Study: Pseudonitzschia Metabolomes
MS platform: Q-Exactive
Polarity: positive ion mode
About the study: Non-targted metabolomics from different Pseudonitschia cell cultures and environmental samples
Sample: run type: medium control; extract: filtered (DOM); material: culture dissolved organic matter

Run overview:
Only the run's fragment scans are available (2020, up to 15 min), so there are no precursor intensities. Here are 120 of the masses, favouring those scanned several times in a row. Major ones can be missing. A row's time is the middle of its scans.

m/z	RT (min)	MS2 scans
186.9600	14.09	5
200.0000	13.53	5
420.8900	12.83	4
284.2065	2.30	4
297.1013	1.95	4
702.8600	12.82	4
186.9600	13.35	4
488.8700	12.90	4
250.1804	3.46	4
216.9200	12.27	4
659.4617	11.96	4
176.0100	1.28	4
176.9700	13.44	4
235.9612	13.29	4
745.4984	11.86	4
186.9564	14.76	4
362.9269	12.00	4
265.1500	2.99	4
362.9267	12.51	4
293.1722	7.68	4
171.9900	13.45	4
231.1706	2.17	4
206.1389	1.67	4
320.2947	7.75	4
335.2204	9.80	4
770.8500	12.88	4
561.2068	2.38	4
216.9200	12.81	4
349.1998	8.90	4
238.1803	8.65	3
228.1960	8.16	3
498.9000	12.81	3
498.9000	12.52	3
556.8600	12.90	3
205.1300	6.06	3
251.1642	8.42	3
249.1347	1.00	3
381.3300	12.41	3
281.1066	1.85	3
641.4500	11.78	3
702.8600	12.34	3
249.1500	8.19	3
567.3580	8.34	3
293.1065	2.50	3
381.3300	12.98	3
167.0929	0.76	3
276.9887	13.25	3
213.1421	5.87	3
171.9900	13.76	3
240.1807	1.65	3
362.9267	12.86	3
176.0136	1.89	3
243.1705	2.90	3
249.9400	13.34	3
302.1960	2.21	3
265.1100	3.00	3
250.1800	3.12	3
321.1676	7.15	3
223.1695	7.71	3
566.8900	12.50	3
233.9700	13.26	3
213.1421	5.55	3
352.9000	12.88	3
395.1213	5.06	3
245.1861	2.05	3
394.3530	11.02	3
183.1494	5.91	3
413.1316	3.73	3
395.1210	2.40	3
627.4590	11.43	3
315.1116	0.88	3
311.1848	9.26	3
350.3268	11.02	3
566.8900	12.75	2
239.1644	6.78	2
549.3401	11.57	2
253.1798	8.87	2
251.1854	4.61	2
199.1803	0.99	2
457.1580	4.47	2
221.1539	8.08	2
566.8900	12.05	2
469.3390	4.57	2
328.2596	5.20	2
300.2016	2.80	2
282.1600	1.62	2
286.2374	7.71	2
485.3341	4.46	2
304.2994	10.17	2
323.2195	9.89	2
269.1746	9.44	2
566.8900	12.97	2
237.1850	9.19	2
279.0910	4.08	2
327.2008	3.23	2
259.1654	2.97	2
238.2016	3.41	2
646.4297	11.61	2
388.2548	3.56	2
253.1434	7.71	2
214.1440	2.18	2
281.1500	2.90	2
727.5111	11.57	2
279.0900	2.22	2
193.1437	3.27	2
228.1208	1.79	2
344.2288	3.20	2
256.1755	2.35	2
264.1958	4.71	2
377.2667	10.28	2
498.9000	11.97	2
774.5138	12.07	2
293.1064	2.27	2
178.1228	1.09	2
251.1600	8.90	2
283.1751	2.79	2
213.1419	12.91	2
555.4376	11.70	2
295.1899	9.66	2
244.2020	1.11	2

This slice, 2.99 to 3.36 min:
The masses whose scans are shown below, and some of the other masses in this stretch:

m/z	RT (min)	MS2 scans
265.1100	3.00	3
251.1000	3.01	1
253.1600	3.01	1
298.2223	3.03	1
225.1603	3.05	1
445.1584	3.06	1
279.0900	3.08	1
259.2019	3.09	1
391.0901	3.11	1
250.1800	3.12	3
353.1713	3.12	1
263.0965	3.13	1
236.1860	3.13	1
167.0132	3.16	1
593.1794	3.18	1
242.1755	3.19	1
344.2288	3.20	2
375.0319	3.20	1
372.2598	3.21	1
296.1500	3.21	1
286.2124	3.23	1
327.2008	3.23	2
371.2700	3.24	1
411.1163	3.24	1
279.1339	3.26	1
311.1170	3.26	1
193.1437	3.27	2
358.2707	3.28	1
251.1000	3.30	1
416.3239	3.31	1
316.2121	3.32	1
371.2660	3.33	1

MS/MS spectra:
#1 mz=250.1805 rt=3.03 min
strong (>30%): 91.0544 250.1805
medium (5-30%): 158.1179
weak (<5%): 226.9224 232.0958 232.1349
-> C15H24NO2+; most likely C15H24NO2 as [M]+. No structure assigned. (p = 0.91).
Ranked candidates: 0.21 C[N+](C)(CCCCCC(=O)O)Cc1ccccc1 as [M]+ (in silico); 0.03 8-(benzylamino)octanoic acid, O=C(O)CCCCCCCNCc1ccccc1 as [M+H]+; 0.76 not listed
Fragment ions: m/z 91.0544 C7H7+; m/z 158.1179 C8H16NO2+ loss of C7H8; m/z 250.1805 precursor

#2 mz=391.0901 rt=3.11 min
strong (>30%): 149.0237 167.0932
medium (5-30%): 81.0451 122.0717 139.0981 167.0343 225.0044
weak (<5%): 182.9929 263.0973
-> By mass alone: 167.0932 C7H11N4O+, 139.0981 C6H11N4+, 122.0717 C6H8N3+, 81.0451 C4H5N2+.

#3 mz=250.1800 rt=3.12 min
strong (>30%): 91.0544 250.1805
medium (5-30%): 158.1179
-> C15H24NO2+; most likely C15H24NO2 as [M]+. No structure assigned. (p = 0.91).
Ranked candidates: 0.21 C[N+](C)(CCCCCC(=O)O)Cc1ccccc1 as [M]+ (in silico); 0.03 8-(benzylamino)octanoic acid, O=C(O)CCCCCCCNCc1ccccc1 as [M+H]+; 0.76 not listed
Fragment ions: m/z 91.0544 C7H7+; m/z 158.1179 C8H16NO2+ loss of C7H8; m/z 250.1805 precursor

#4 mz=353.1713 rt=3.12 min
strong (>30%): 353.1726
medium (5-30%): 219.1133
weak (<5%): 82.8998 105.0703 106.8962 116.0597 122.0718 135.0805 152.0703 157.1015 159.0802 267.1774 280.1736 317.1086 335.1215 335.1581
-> C17H25N2O6+; most likely C17H24N2O6 as [M+H]+. No structure assigned. (p = 0.77).
Fragment ions: m/z 105.0703 C8H9+; m/z 135.0805 C9H11O+; m/z 152.0703 C8H10NO2+; m/z 157.1015 C12H13+; m/z 159.0802 C11H11O+; m/z 219.1133 C12H15N2O2+; m/z 353.1726 precursor

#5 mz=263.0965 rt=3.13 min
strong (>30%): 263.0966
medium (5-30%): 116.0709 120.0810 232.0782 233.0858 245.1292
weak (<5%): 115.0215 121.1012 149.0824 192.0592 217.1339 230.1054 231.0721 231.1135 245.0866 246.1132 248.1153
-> Best ion formula, uncertain: C12H15N4OS+.

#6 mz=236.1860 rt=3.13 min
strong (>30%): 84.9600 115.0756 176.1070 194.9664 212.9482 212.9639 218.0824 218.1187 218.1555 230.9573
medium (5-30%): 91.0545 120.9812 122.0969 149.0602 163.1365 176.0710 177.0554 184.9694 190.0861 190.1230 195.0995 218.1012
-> Best ion formula, uncertain: C11H26NO4+. This scan alone may not settle the call.

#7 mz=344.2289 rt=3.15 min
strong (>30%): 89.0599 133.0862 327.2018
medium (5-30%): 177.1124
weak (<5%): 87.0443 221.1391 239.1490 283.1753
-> Best structure, with high confidence: heptaethylene glycol, OCCOCCOCCOCCOCCOCCOCCO (C14H30O8, [M+NH4]+). (p = 0.96). Likely class: Organooxygen compounds.
Ranked candidates for C14H30O8 [M+NH4]+: 0.96 heptaethylene glycol, OCCOCCOCCOCCOCCOCCOCCO; 0.04 not listed
Fragment ions: m/z 89.0599 C4H9O2+; m/z 133.0862 C6H13O3+; m/z 177.1124 C8H17O4+; m/z 239.1490 C10H23O6+; m/z 327.2018 C14H31O8+ loss of NH3

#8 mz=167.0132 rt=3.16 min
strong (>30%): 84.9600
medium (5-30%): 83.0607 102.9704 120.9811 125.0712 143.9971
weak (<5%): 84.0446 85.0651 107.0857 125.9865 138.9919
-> Likely inorganic or metal-containing ion. (p = 0.80)

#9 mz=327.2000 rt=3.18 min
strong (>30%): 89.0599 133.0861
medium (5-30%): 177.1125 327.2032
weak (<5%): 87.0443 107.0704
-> Best structure, with high confidence: heptaethylene glycol, OCCOCCOCCOCCOCCOCCOCCO (C14H30O8, [M+H]+). (p = 0.98). Likely class: Organooxygen compounds.
Ranked candidates for C14H30O8 [M+H]+: 0.98 heptaethylene glycol, OCCOCCOCCOCCOCCOCCOCCO; 0.02 not listed
Fragment ions: m/z 89.0599 C4H9O2+; m/z 133.0861 C6H13O3+; m/z 177.1125 C8H17O4+; m/z 327.2032 precursor

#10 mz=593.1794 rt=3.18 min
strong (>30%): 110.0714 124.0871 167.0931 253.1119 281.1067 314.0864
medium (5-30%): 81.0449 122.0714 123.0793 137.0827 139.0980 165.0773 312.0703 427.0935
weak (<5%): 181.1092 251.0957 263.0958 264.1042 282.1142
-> By mass alone: 167.0931 C7H11N4O+, 139.0980 C6H11N4+, 137.0827 C6H9N4+, 124.0871 C6H10N3+, 122.0714 C6H8N3+, 110.0714 C5H8N3+, 81.0449 C4H5N2+. Often a marker: 110.0714 (histidine immonium); isomers are possible.

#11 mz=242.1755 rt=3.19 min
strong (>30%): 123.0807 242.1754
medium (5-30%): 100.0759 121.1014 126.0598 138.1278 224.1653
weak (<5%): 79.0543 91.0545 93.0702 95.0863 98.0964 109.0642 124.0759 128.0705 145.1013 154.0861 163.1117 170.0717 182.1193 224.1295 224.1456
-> Best ion formula, uncertain: C13H24NO3+. (p = 0.79).
Fragment ions: m/z 79.0543 C6H7+; m/z 91.0545 C7H7+; m/z 93.0702 C7H9+; m/z 95.0863 C7H11+; m/z 98.0964 C6H12N+; m/z 100.0759 C5H10NO+; m/z 121.1014 C9H13+; m/z 123.0807 C8H11O+; m/z 124.0759 C7H10NO+; m/z 128.0705 C6H10NO2+; m/z 138.1278 C9H16N+; m/z 145.1013 C11H13+; m/z 154.0861 C8H12NO2+ loss of C5H12O; m/z 163.1117 C11H15O+; m/z 224.1653 C13H22NO2+ loss of H2O; m/z 242.1754 precursor

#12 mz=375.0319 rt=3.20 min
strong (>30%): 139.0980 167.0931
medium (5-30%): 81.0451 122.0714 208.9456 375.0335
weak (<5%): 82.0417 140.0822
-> By mass alone: 167.0931 C7H11N4O+, 139.0980 C6H11N4+, 122.0714 C6H8N3+, 81.0451 C4H5N2+. Candidate ion formulas, none certain: C16H12ClN4O3S+ 0.10.

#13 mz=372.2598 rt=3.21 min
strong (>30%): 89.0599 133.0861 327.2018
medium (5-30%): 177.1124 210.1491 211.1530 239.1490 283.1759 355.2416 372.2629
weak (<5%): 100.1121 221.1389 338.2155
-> C16H38NO8+; most likely C16H34O8 as [M+NH4]+. No structure assigned. (p = 0.94). Likely class: Organooxygen compounds.
Ranked candidates for C16H34O8 [M+NH4]+: 0.20 CCOCCOCCOCCOCCOCCOCCOCCO; 0.80 not listed
Fragment ions: m/z 89.0599 C4H9O2+; m/z 133.0861 C6H13O3+; m/z 177.1124 C8H17O4+; m/z 239.1490 C10H23O6+; m/z 283.1759 C12H27O7+ loss of C4H11NO; m/z 327.2018 C14H31O8+ loss of C2H7N; m/z 372.2629 precursor

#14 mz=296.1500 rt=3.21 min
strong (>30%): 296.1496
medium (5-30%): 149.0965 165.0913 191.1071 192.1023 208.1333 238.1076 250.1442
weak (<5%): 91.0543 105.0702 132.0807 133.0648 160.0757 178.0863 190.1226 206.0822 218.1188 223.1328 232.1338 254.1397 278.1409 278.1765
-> C15H22NO5+; most likely C15H21NO5 as [M+H]+. No structure assigned. (p = 0.89).
Fragment ions: m/z 91.0543 C7H7+; m/z 105.0702 C8H9+; m/z 132.0807 C9H10N+; m/z 133.0648 C9H9O+; m/z 149.0965 C10H13O+; m/z 160.0757 C10H10NO+; m/z 165.0913 C10H13O2+; m/z 178.0863 C10H12NO2+; m/z 190.1226 C12H16NO+; m/z 191.1071 C12H15O2+; m/z 192.1023 C11H14NO2+; m/z 206.0822 C11H12NO3+ loss of C4H10O2; m/z 208.1333 C12H18NO2+ loss of C3H4O3; m/z 218.1188 C13H16NO2+ loss of C2H6O3; m/z 223.1328 C13H19O3+ loss of C2H3NO2; m/z 232.1338 C14H18NO2+ loss of CH2O2 + H2O; m/z 238.1076 C12H16NO4+ loss of C3H6O; m/z 250.1442 C14H20NO3+ loss of CH2O2; m/z 254.1397 C13H20NO4+ loss of C2H2O; m/z 296.1496 precursor

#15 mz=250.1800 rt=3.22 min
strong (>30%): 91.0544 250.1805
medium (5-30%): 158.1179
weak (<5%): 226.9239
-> C15H24NO2+; most likely C15H24NO2 as [M]+. No structure assigned. (p = 0.91).
Ranked candidates: 0.21 C[N+](C)(CCCCCC(=O)O)Cc1ccccc1 as [M]+ (in silico); 0.03 8-(benzylamino)octanoic acid, O=C(O)CCCCCCCNCc1ccccc1 as [M+H]+; 0.76 not listed
Fragment ions: m/z 91.0544 C7H7+; m/z 158.1179 C8H16NO2+ loss of C7H8; m/z 250.1805 precursor

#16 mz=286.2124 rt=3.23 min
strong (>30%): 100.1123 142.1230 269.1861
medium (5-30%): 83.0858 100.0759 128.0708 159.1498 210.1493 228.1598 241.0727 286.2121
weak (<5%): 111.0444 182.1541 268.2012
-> C14H28N3O3+; most likely C14H27N3O3 as [M+H]+. No structure assigned. (p = 0.85).
Ranked candidates for C14H27N3O3 [M+H]+: 0.19 CC(=O)NCCCCCCNC(=O)CCCCC(N)=O (in silico); 0.81 not listed
Fragment ions: m/z 83.0858 C6H11+; m/z 100.0759 C5H10NO+; m/z 100.1123 C6H14N+; m/z 111.0444 C6H7O2+; m/z 128.0708 C6H10NO2+; m/z 142.1230 C8H16NO+; m/z 159.1498 C8H19N2O+; m/z 210.1493 C12H20NO2+ loss of C2H8N2O; m/z 228.1598 C12H22NO3+ loss of C2H6N2; m/z 269.1861 C14H25N2O3+ loss of NH3; m/z 286.2121 precursor

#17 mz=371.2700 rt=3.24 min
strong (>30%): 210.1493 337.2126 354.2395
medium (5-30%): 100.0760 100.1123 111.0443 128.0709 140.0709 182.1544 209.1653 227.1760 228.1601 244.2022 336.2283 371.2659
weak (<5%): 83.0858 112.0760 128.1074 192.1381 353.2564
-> By mass alone: 140.0709 C7H10NO2+, 128.0709 C6H10NO2+, 111.0443 C6H7O2+, 100.1123 C6H14N+, 100.0760 C5H10NO+.

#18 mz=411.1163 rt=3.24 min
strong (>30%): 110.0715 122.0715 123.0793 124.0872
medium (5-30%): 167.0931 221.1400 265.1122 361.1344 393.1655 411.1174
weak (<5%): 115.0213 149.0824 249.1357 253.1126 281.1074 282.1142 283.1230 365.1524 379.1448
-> By mass alone: 167.0931 C7H11N4O+, 124.0872 C6H10N3+, 122.0715 C6H8N3+, 110.0715 C5H8N3+. Often a marker: 110.0715 (histidine immonium); isomers are possible. Candidate ion formulas, none certain: C17H23N4O4S2+ 0.18.

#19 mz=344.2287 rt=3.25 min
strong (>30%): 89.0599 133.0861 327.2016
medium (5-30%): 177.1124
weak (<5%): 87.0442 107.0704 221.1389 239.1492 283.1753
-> Best structure, with high confidence: heptaethylene glycol, OCCOCCOCCOCCOCCOCCOCCO (C14H30O8, [M+NH4]+). (p = 0.96). Likely class: Organooxygen compounds.
Ranked candidates for C14H30O8 [M+NH4]+: 0.96 heptaethylene glycol, OCCOCCOCCOCCOCCOCCOCCO; 0.04 not listed
Fragment ions: m/z 89.0599 C4H9O2+; m/z 133.0861 C6H13O3+; m/z 177.1124 C8H17O4+; m/z 327.2016 C14H31O8+ loss of NH3

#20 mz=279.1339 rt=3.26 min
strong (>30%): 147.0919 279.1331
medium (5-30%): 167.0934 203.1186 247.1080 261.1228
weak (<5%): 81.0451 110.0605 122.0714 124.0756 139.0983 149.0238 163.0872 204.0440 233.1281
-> Tentatively alpha-ribazole, Cc1cc2ncn(C3OC(CO)C(O)C3O)c2cc1C (C14H18N2O4, [M+H]+). (p = 0.68). Likely class: Nucleoside and nucleotide analogues.
Ranked candidates for C14H18N2O4 [M+H]+: 0.68 alpha-ribazole, Cc1cc2ncn(C3OC(CO)C(O)C3O)c2cc1C; 0.32 not listed
Fragment ions: m/z 147.0919 C9H11N2+; m/z 203.1186 C12H15N2O+ loss of C2H4O3; m/z 247.1080 C13H15N2O3+ loss of CH4O; m/z 261.1228 C14H17N2O3+ loss of H2O; m/z 279.1331 precursor

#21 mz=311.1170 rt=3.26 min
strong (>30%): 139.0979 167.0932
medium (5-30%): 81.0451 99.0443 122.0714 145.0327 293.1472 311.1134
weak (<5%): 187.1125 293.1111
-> By mass alone: 167.0932 C7H11N4O+, 139.0979 C6H11N4+, 122.0714 C6H8N3+, 99.0443 C5H7O2+, 81.0451 C4H5N2+. Candidate ion formulas, none certain: C13H19N4O3S+ 0.14.

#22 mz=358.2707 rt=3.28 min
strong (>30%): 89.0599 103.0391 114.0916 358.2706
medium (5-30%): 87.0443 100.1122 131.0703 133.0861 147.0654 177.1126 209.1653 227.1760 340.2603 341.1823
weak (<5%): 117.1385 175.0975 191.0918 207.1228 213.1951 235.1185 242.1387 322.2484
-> [M+H]+ of C18H35N3O4; a weak lead is 6-[6-(6-aminohexanoylamino)hexanoylamino]hexanoic acid, NCCCCCC(=O)NCCCCCC(=O)NCCCCCC(=O)O or something close to it. (p = 0.50).
Ranked candidates for C18H35N3O4 [M+H]+: 0.27 6-[6-(6-aminohexanoylamino)hexanoylamino]hexanoic acid, NCCCCCC(=O)NCCCCCC(=O)NCCCCCC(=O)O; 0.73 not listed
Fragment ions: m/z 87.0443 C4H7O2+; m/z 100.1122 C6H14N+; m/z 103.0391 C4H7O3+; m/z 114.0916 C6H12NO+; m/z 117.1385 C6H17N2+; m/z 131.0703 C6H11O3+; m/z 147.0654 C6H11O4+; m/z 209.1653 C12H21N2O+; m/z 227.1760 C12H23N2O2+; m/z 322.2484 C18H32N3O2+ loss of 2 H2O; m/z 340.2603 C18H34N3O3+ loss of H2O; m/z 358.2706 precursor

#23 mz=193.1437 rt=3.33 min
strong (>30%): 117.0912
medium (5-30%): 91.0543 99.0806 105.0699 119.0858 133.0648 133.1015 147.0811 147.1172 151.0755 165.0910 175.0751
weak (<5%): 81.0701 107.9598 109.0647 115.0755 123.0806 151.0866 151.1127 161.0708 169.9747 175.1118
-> C9H21O4+; most likely C9H20O4 as [M+H]+. No structure assigned. (p = 0.97). Likely class: Organooxygen compounds.
Fragment ions: m/z 91.0543 C7H7+; m/z 99.0806 C6H11O+; m/z 105.0699 C8H9+; m/z 117.0912 C6H13O2+ loss of C3H8O2

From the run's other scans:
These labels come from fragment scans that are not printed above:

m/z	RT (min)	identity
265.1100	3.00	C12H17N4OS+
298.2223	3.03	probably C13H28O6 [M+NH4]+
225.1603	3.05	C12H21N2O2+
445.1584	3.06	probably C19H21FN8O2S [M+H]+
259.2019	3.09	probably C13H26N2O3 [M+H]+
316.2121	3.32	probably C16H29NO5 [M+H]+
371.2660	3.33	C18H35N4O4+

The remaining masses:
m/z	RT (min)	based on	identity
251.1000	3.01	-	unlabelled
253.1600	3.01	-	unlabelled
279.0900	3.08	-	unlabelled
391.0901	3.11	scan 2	unlabelled
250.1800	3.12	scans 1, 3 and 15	probably C15H24NO2 [M]+
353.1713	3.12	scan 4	probably C17H24N2O6 [M+H]+
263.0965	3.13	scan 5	tentatively C12H15N4OS+
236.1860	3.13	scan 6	tentatively C11H26NO4+
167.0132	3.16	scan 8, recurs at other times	probably an inorganic or metal-containing ion (perhaps background, or a peak's tail)
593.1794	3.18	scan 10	unlabelled
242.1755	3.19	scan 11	tentatively C13H24NO3+
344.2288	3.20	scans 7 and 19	heptaethylene glycol, C14H30O8 [M+NH4]+, usually a lab contaminant
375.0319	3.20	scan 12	unlabelled
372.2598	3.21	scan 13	probably C16H34O8 [M+NH4]+, in a PEG-type series, so probably a contaminant
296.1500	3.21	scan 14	probably C15H21NO5 [M+H]+
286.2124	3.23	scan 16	probably C14H27N3O3 [M+H]+
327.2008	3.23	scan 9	heptaethylene glycol, C14H30O8 [M+H]+, usually a lab contaminant
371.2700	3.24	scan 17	unlabelled
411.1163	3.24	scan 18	unlabelled
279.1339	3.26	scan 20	tentatively alpha-ribazole, C14H18N2O4 [M+H]+
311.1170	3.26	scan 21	unlabelled
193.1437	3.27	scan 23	probably C9H20O4 [M+H]+
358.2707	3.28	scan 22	tentatively 6-[6-(6-aminohexanoylamino)hexanoylamino]hexanoic acid or an isomer, C18H35N3O4 [M+H]+, usually a lab contaminant
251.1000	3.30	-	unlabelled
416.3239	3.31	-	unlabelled